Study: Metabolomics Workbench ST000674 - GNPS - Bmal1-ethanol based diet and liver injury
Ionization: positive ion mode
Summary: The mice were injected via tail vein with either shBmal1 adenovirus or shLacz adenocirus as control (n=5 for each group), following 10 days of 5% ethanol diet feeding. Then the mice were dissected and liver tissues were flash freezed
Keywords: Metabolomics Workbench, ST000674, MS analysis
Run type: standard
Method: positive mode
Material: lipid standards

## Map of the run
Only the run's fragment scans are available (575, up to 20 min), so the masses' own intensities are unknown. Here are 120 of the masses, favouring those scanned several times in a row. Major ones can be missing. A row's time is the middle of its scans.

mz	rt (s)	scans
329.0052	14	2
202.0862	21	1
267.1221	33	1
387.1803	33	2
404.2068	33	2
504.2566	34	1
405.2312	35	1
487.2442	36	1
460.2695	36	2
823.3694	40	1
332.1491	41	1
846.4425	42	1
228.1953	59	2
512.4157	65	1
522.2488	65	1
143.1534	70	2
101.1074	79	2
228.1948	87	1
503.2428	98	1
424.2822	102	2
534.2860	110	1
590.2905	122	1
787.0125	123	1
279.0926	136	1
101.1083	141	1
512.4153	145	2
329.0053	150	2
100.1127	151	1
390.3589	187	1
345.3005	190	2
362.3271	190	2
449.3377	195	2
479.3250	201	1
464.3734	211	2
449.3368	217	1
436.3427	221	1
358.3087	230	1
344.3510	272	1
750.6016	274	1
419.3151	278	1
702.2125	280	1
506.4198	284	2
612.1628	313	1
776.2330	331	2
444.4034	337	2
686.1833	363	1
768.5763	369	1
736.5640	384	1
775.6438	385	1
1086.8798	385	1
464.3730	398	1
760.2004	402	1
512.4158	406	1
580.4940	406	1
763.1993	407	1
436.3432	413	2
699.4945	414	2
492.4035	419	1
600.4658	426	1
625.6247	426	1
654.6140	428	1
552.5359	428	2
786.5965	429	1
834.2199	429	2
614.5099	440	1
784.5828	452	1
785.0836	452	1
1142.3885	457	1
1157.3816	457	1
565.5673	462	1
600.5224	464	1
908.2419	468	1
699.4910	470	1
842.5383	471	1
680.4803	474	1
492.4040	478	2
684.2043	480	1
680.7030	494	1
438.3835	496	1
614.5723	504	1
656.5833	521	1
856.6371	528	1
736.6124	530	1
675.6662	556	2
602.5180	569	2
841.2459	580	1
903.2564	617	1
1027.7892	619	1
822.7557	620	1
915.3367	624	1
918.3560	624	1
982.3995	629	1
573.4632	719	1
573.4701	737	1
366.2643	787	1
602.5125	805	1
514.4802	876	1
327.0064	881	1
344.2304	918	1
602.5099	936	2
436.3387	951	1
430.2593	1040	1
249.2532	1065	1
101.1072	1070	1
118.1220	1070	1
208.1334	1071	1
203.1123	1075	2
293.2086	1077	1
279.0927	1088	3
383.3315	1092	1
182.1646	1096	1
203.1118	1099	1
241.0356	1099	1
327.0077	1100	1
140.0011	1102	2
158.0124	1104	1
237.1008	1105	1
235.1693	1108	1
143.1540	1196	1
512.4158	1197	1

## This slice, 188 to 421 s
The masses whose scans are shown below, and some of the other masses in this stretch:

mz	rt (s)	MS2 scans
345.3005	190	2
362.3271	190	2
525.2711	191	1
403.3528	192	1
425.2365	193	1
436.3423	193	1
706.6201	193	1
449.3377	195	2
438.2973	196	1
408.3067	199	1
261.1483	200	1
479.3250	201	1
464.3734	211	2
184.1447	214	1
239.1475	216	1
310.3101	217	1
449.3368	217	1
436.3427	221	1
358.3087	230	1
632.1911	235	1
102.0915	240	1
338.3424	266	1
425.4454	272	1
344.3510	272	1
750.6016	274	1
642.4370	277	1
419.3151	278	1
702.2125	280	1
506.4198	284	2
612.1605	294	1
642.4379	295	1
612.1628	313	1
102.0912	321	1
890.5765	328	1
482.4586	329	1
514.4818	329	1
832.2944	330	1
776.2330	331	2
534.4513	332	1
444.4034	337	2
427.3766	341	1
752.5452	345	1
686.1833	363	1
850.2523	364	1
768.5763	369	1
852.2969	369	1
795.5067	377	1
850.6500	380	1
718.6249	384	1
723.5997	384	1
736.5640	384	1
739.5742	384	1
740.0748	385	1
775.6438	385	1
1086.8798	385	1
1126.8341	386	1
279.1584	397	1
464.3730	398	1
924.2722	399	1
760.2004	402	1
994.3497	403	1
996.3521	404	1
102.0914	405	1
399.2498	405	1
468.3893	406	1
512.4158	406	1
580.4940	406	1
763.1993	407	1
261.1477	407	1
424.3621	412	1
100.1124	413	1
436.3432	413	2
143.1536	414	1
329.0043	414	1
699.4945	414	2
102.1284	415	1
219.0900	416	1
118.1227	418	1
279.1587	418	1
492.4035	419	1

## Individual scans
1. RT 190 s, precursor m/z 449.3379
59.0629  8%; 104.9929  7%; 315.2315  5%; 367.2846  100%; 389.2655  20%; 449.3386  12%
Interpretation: Candidate ion formulas, none certain: C26H45N2O4+ 0.73. Top candidate: [M+H]+ of C26H44N2O4. Under C26H45N2O4+: fragments: 367.2846 C22H39O4+, 315.2315 C21H31O2+. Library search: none.

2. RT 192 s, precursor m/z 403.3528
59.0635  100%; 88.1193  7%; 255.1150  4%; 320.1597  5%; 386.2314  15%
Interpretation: Ion formula probably C22H47N2O4+. Another ion of the same compound would help confirm this.

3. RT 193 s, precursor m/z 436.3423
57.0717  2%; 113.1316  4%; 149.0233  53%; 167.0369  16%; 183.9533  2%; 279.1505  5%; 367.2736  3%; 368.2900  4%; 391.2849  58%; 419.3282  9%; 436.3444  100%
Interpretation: Ion C26H46NO4+, likely [M+NH4]+ of C26H42O4; structure open. (p = 0.92). Class: Benzene and substituted derivatives.
Peaks:
m/z 436.3444 precursor
m/z 391.2849 C24H39O4+ (loss of C2H7N)
m/z 149.0233 C8H5O3+

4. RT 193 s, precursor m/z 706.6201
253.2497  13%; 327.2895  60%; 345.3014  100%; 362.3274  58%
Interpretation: A weak lead: MG 17:0, C20H40O4, [2M+NH4]+. Another ion of the same compound would help confirm this. (p = 0.70).
Peaks:
m/z 362.3274 C20H44NO4+
m/z 345.3014 C20H41O4+
m/z 327.2895 C20H39O3+

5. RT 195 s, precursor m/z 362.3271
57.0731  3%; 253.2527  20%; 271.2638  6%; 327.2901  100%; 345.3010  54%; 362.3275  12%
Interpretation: Comes out with scan 4, and together they fit one molecule, C20H40O4, as [2M+NH4]+ there and [M+NH4]+ here. So this ion is probably C20H44NO4+.
Peaks:
m/z 362.3275 precursor
m/z 345.3010 C20H41O4+ (loss of NH3)
m/z 327.2901 C20H39O3+ (loss of H2O + NH3)
m/z 271.2638 C17H35O2+ (loss of C3H9NO2)
m/z 253.2527 C17H33O+

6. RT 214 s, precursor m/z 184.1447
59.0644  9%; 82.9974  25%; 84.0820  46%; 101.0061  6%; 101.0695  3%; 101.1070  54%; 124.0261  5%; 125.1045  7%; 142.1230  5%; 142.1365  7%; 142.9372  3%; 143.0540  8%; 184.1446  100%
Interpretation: Composition C9H18N3O+; not identified further. Another ion of the same compound would help confirm this. (p = 0.95).
Peaks:
m/z 184.1446 precursor
m/z 142.1230 C8H16NO+ (loss of CH2N2)
m/z 101.1070 C5H13N2+ (loss of C4H5NO)
m/z 84.0820 C5H10N+

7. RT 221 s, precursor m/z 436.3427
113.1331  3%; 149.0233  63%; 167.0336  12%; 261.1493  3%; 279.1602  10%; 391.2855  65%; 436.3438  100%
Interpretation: Ion C26H46NO4+, likely [M+NH4]+ of C26H42O4; structure open. (p = 0.94).
Peaks:
m/z 436.3438 precursor
m/z 391.2855 C24H39O4+ (loss of C2H7N)
m/z 279.1602 C16H23O4+
m/z 167.0336 C8H7O4+
m/z 149.0233 C8H5O3+
m/z 113.1331 C8H17+

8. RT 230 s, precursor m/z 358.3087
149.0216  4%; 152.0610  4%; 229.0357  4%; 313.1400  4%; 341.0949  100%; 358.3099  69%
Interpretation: Composition C22H41NNaO+; not identified further. Another ion of the same compound would help confirm this. Some main peaks are unassigned, so the spectrum may be mixed.

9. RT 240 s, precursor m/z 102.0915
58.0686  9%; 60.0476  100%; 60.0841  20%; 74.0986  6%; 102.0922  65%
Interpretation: Ion formula probably C5H12NO+.

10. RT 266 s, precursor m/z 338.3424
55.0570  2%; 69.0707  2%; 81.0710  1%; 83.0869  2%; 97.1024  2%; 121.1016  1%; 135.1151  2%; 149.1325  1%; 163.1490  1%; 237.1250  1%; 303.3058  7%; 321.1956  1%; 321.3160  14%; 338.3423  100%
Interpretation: Ion formula probably C22H44NO+. The call may need more than this one scan. (p = 0.61).
Peaks:
m/z 338.3423 precursor
m/z 321.3160 C22H41O+ (loss of NH3)
m/z 303.3058 C22H39+ (loss of H2O + NH3)
m/z 163.1490 C12H19+
m/z 149.1325 C11H17+
m/z 121.1016 C9H13+
m/z 97.1024 C7H13+
m/z 81.0710 C6H9+
m/z 69.0707 C5H9+

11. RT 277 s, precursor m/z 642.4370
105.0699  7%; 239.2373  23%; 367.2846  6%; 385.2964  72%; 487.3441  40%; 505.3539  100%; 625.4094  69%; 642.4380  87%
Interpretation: Best formula C38H56O7 as [M+NH4]+; not identified further.
Peaks:
m/z 642.4380 precursor
m/z 625.4094 C38H57O7+ (loss of NH3)
m/z 505.3539 C30H49O6+
m/z 487.3441 C30H47O5+
m/z 385.2964 C22H41O5+
m/z 367.2846 C22H39O4+
m/z 239.2373 C16H31O+
m/z 105.0699 C8H9+

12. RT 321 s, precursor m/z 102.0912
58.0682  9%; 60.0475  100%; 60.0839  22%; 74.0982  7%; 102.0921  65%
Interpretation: Ion formula probably C5H12NO+.

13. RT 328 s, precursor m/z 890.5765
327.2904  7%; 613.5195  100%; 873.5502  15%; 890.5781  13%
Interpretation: Ion C46H85NO13P+, likely [M+NH4]+ of C46H81O13P; structure open. (p = 0.99). Class: Glycerophospholipids.
Peaks:
m/z 890.5781 precursor
m/z 873.5502 C46H82O13P+ (loss of NH3)
m/z 613.5195 C40H69O4+
m/z 327.2904 C20H39O3+

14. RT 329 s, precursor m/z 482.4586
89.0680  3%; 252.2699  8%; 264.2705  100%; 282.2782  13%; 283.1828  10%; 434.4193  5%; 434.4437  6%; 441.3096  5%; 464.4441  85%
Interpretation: Level 3: Cer 18:1;O2/12:0 | C30H59NO3 | [M+H]+.
Peaks:
m/z 252.2699 C17H34N+

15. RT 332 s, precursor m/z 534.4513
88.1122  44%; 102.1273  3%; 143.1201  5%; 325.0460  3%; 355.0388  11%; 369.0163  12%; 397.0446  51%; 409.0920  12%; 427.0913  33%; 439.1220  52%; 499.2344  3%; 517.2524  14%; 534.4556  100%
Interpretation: Low-mass fragments fit 102.1273 C6H16N+, 88.1122 C5H14N+. No confident formula. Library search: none.

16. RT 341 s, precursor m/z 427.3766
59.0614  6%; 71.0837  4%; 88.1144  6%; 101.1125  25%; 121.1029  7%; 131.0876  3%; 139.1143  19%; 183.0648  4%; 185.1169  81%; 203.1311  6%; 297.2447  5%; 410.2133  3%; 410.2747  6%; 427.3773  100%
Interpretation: Ion formula probably C26H51O4+. A better scan would help confirm this. (p = 0.77).
Peaks:
m/z 427.3773 precursor
m/z 185.1169 C10H17O3+

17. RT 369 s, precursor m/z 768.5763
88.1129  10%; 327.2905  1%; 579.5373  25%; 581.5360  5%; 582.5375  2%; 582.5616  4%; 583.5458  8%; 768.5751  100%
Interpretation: Composition C40H83NO10P+; not identified further. (p = 0.99). Class: Glycerophospholipids.
Peaks:
m/z 768.5751 precursor
m/z 579.5373 C37H71O4+

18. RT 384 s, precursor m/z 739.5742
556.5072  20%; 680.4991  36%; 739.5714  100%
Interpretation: Ion C40H81N2NaO6P+, likely [M+Na]+ of C40H81N2O6P; structure open. (p = 0.96). Class: Sphingolipids.
Peaks:
m/z 739.5714 precursor
m/z 680.4991 C37H72NNaO6P+ (loss of C3H9N)
m/z 556.5072 C35H67NNaO2+

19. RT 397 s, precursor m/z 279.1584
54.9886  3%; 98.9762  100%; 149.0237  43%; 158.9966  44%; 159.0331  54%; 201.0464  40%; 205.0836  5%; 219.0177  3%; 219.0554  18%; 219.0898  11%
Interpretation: Reads as calcium adduct ion (CaC10H27N2O4+). (p = 0.73)

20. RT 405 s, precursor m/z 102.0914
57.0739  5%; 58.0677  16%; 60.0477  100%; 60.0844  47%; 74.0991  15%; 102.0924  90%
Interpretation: Ion formula probably C5H12NO+.

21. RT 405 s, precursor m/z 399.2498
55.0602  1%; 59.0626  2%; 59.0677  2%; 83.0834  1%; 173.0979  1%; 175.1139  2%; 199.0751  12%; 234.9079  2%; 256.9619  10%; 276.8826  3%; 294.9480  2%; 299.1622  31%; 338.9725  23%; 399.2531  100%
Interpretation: [M+H]+ of C18H39O7P: Tri(butoxyethyl)phosphate, CCCCOCCOP(=O)(OCCOCCCC)OCCOCCCC, or an isomer much like it.

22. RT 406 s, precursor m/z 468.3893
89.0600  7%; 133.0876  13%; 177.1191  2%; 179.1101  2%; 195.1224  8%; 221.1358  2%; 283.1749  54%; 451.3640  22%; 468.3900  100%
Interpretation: Tentatively Hexaethylene glycol monododecyl ether, CCCCCCCCCCCCOCCOCCOCCOCCOCCOCCO or a related isomer (C24H50O7, [M+NH4]+). (p = 0.51).
Peaks:
m/z 468.3900 precursor
m/z 451.3640 C24H51O7+ (loss of NH3)
m/z 283.1749 C12H27O7+
m/z 195.1224 C8H19O5+
Chance of each structure for C24H50O7 [M+NH4]+:
Hexaethylene glycol monododecyl ether, CCCCCCCCCCCCOCCOCCOCCOCCOCCOCCO (0.27)
CCCCCCCCCCC(C)OCCOCCOCCOCCOCCOCCO (in silico) (0.04)
CCCCCCCC(CCCC)OCCOCCOCCOCCOCCOCCO (0.03)
something else (0.66)

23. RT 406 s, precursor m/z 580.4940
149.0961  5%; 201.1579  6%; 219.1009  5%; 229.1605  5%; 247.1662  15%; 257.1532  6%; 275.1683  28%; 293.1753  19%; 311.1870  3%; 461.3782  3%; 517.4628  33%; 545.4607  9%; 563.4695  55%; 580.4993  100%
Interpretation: Precursor loses NH3 to 563.4695. Candidate ion formulas, none certain: C35H66NO5+ 0.93. Top candidate: [M+NH4]+ of C35H62O5. Under C35H66NO5+: assigned product ions: 563.4695 C35H63O5+, 517.4628 C34H61O3+, 311.1870 C17H27O5+, 293.1753 C17H25O4+, 257.1532 C17H21O2+, 149.0961 C10H13O+. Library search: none.

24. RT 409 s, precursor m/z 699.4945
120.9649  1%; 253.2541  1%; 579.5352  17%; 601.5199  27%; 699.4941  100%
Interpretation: Ion C37H73NaO8P+, likely [M+Na]+ of C37H73O8P; structure open. (p = 0.99). Class: Glycerophospholipids.
Peaks:
m/z 699.4941 precursor
m/z 601.5199 C37H70NaO4+ (loss of H3PO4)
m/z 579.5352 C35H72NaO4+
m/z 253.2541 C17H33O+

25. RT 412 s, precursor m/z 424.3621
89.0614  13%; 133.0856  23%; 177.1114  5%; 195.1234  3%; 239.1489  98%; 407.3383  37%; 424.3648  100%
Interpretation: [M+NH4]+ of C22H46O6: Laureth-5, CCCCCCCCCCCCOCCOCCOCCOCCOCCO, or an isomer much like it. (p = 0.95). Class: Organooxygen compounds.
Peaks:
m/z 424.3648 precursor
m/z 407.3383 C22H47O6+ (loss of NH3)
m/z 239.1489 C10H23O6+
Chance of each structure for C22H46O6 [M+NH4]+:
Laureth-5, CCCCCCCCCCCCOCCOCCOCCOCCOCCO (0.39)
CCCCCCCCCCC(C)OCCOCCOCCOCCOCCO (0.04)
something else (0.57)

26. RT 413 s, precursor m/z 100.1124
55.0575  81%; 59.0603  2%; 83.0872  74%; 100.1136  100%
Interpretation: Composition C6H14N+; not identified further. A better scan would help confirm this.

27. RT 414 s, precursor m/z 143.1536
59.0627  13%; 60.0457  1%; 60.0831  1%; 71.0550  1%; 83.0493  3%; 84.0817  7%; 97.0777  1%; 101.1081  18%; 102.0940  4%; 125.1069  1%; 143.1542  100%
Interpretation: Ion C8H19N2+, likely [M+H]+ of C8H18N2; structure open. (p = 0.87). Class: Organonitrogen compounds.
Peaks:
m/z 143.1542 precursor
m/z 101.1081 C5H13N2+ (loss of C3H6)
m/z 84.0817 C5H10N+ (loss of C3H9N)
Chance of each structure for C8H18N2 [M+H]+:
N,N'-di(propan-2-yl)ethene-1,2-diamine, CC(C)NC=CNC(C)C (0.06)
N,N'-di(propan-2-yl)ethanimidamide, CC(=NC(C)C)NC(C)C (0.06)
something else (0.88)

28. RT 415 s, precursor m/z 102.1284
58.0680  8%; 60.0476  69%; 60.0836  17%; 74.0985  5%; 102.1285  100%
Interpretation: Ion formula probably C6H16N+.

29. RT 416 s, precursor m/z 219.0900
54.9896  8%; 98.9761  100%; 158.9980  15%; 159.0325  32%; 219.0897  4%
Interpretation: Likely metal adduct ion. (p = 0.71)

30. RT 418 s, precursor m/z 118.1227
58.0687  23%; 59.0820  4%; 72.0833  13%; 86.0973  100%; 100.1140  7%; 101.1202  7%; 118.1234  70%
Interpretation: Ion formula probably C6H16NO+. Another ion of the same compound would help confirm this. (p = 0.78).
Peaks:
m/z 118.1234 precursor
m/z 86.0973 C5H12N+ (loss of CH4O)

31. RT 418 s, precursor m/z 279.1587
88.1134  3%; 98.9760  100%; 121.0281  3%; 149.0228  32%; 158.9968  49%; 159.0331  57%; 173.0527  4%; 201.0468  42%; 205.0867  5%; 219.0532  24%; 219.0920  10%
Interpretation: Reads as calcium adduct ion (CaC10H27N2O4+). (p = 0.73)

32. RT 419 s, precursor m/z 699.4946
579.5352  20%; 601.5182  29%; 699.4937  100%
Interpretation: Ion C37H73NaO8P+, likely [M+Na]+ of C37H73O8P; structure open. (p = 0.80). Class: Glycerophospholipids.
Peaks:
m/z 699.4937 precursor
m/z 601.5182 C37H70NaO4+ (loss of H3PO4)
m/z 579.5352 C35H72NaO4+

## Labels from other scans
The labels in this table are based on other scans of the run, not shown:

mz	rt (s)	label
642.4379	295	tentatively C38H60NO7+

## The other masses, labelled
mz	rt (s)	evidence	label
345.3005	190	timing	probably [M+H]+ of the molecule that gives 706.6201 (tentatively MG 17:0)
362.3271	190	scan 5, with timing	probably [M+NH4]+ of the molecule that gives 706.6201 (tentatively MG 17:0)
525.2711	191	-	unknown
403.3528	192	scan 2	tentatively C22H47N2O4+
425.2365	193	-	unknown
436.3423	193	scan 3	probably C26H42O4 [M+NH4]+
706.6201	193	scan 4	tentatively MG 17:0, C20H40O4 [2M+NH4]+
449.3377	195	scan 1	unknown
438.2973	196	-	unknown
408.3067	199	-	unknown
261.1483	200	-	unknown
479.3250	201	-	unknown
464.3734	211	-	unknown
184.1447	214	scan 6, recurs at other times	probably C9H18N3O+ (perhaps background, or a peak's tail)
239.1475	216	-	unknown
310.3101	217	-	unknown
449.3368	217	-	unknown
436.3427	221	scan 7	probably C26H42O4 [M+NH4]+
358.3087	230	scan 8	probably C22H41NNaO+ (the spectrum may be mixed)
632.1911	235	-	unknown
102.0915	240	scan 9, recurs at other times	tentatively C5H12NO+ (perhaps background, or a peak's tail)
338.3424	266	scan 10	tentatively C22H44NO+
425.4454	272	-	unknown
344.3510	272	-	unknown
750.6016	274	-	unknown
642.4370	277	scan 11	probably C38H56O7 [M+NH4]+
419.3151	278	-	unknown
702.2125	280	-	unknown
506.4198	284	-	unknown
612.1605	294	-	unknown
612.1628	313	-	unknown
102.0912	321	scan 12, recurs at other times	tentatively C5H12NO+ (perhaps background, or a peak's tail)
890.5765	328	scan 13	probably C46H81O13P [M+NH4]+
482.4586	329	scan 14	Cer 18:1;O2/12:0, C30H59NO3 [M+H]+
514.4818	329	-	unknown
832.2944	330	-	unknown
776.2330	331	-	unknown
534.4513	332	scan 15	unknown
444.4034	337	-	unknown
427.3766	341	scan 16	tentatively C26H51O4+
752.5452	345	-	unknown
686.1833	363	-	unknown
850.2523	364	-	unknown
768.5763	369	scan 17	C40H83NO10P+
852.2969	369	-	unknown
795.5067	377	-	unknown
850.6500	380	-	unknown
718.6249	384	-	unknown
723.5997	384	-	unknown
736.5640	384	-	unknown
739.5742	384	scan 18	probably C40H81N2O6P [M+Na]+
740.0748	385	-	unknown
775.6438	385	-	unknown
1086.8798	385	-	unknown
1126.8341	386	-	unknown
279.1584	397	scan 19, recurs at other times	probably a calcium adduct ion (perhaps background, or a peak's tail)
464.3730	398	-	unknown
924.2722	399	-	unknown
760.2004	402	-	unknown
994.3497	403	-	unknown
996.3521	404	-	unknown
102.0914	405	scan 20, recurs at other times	tentatively C5H12NO+ (perhaps background, or a peak's tail)
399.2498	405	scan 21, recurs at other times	likely Tri(butoxyethyl)phosphate or an isomer, C18H39O7P [M+H]+, usually a lab contaminant (perhaps background, or a peak's tail)
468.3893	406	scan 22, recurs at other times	tentatively Hexaethylene glycol monododecyl ether or an isomer, C24H50O7 [M+NH4]+, usually a lab contaminant (perhaps background, or a peak's tail)
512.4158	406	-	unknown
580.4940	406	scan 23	unknown
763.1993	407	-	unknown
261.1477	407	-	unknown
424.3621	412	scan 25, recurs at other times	Laureth-5 or an isomer, C22H46O6 [M+NH4]+, usually a lab contaminant (perhaps background, or a peak's tail)
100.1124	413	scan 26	probably C6H14N+
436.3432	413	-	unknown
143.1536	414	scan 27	probably C8H18N2 [M+H]+
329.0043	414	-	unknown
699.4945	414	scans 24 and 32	probably C37H73O8P [M+Na]+
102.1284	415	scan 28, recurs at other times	tentatively C6H16N+ (perhaps background, or a peak's tail)
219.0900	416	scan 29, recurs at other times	probably a metal adduct ion (perhaps background, or a peak's tail)
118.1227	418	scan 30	tentatively C6H16NO+
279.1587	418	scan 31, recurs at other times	probably a calcium adduct ion (perhaps background, or a peak's tail)
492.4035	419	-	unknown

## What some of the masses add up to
- At 193 s, 3 masses probably come from one molecule, tentatively MG 17:0 (C20H40O4): 706.6201 [2M+NH4]+, 345.3005 [M+H]+ and 362.3271 [M+NH4]+.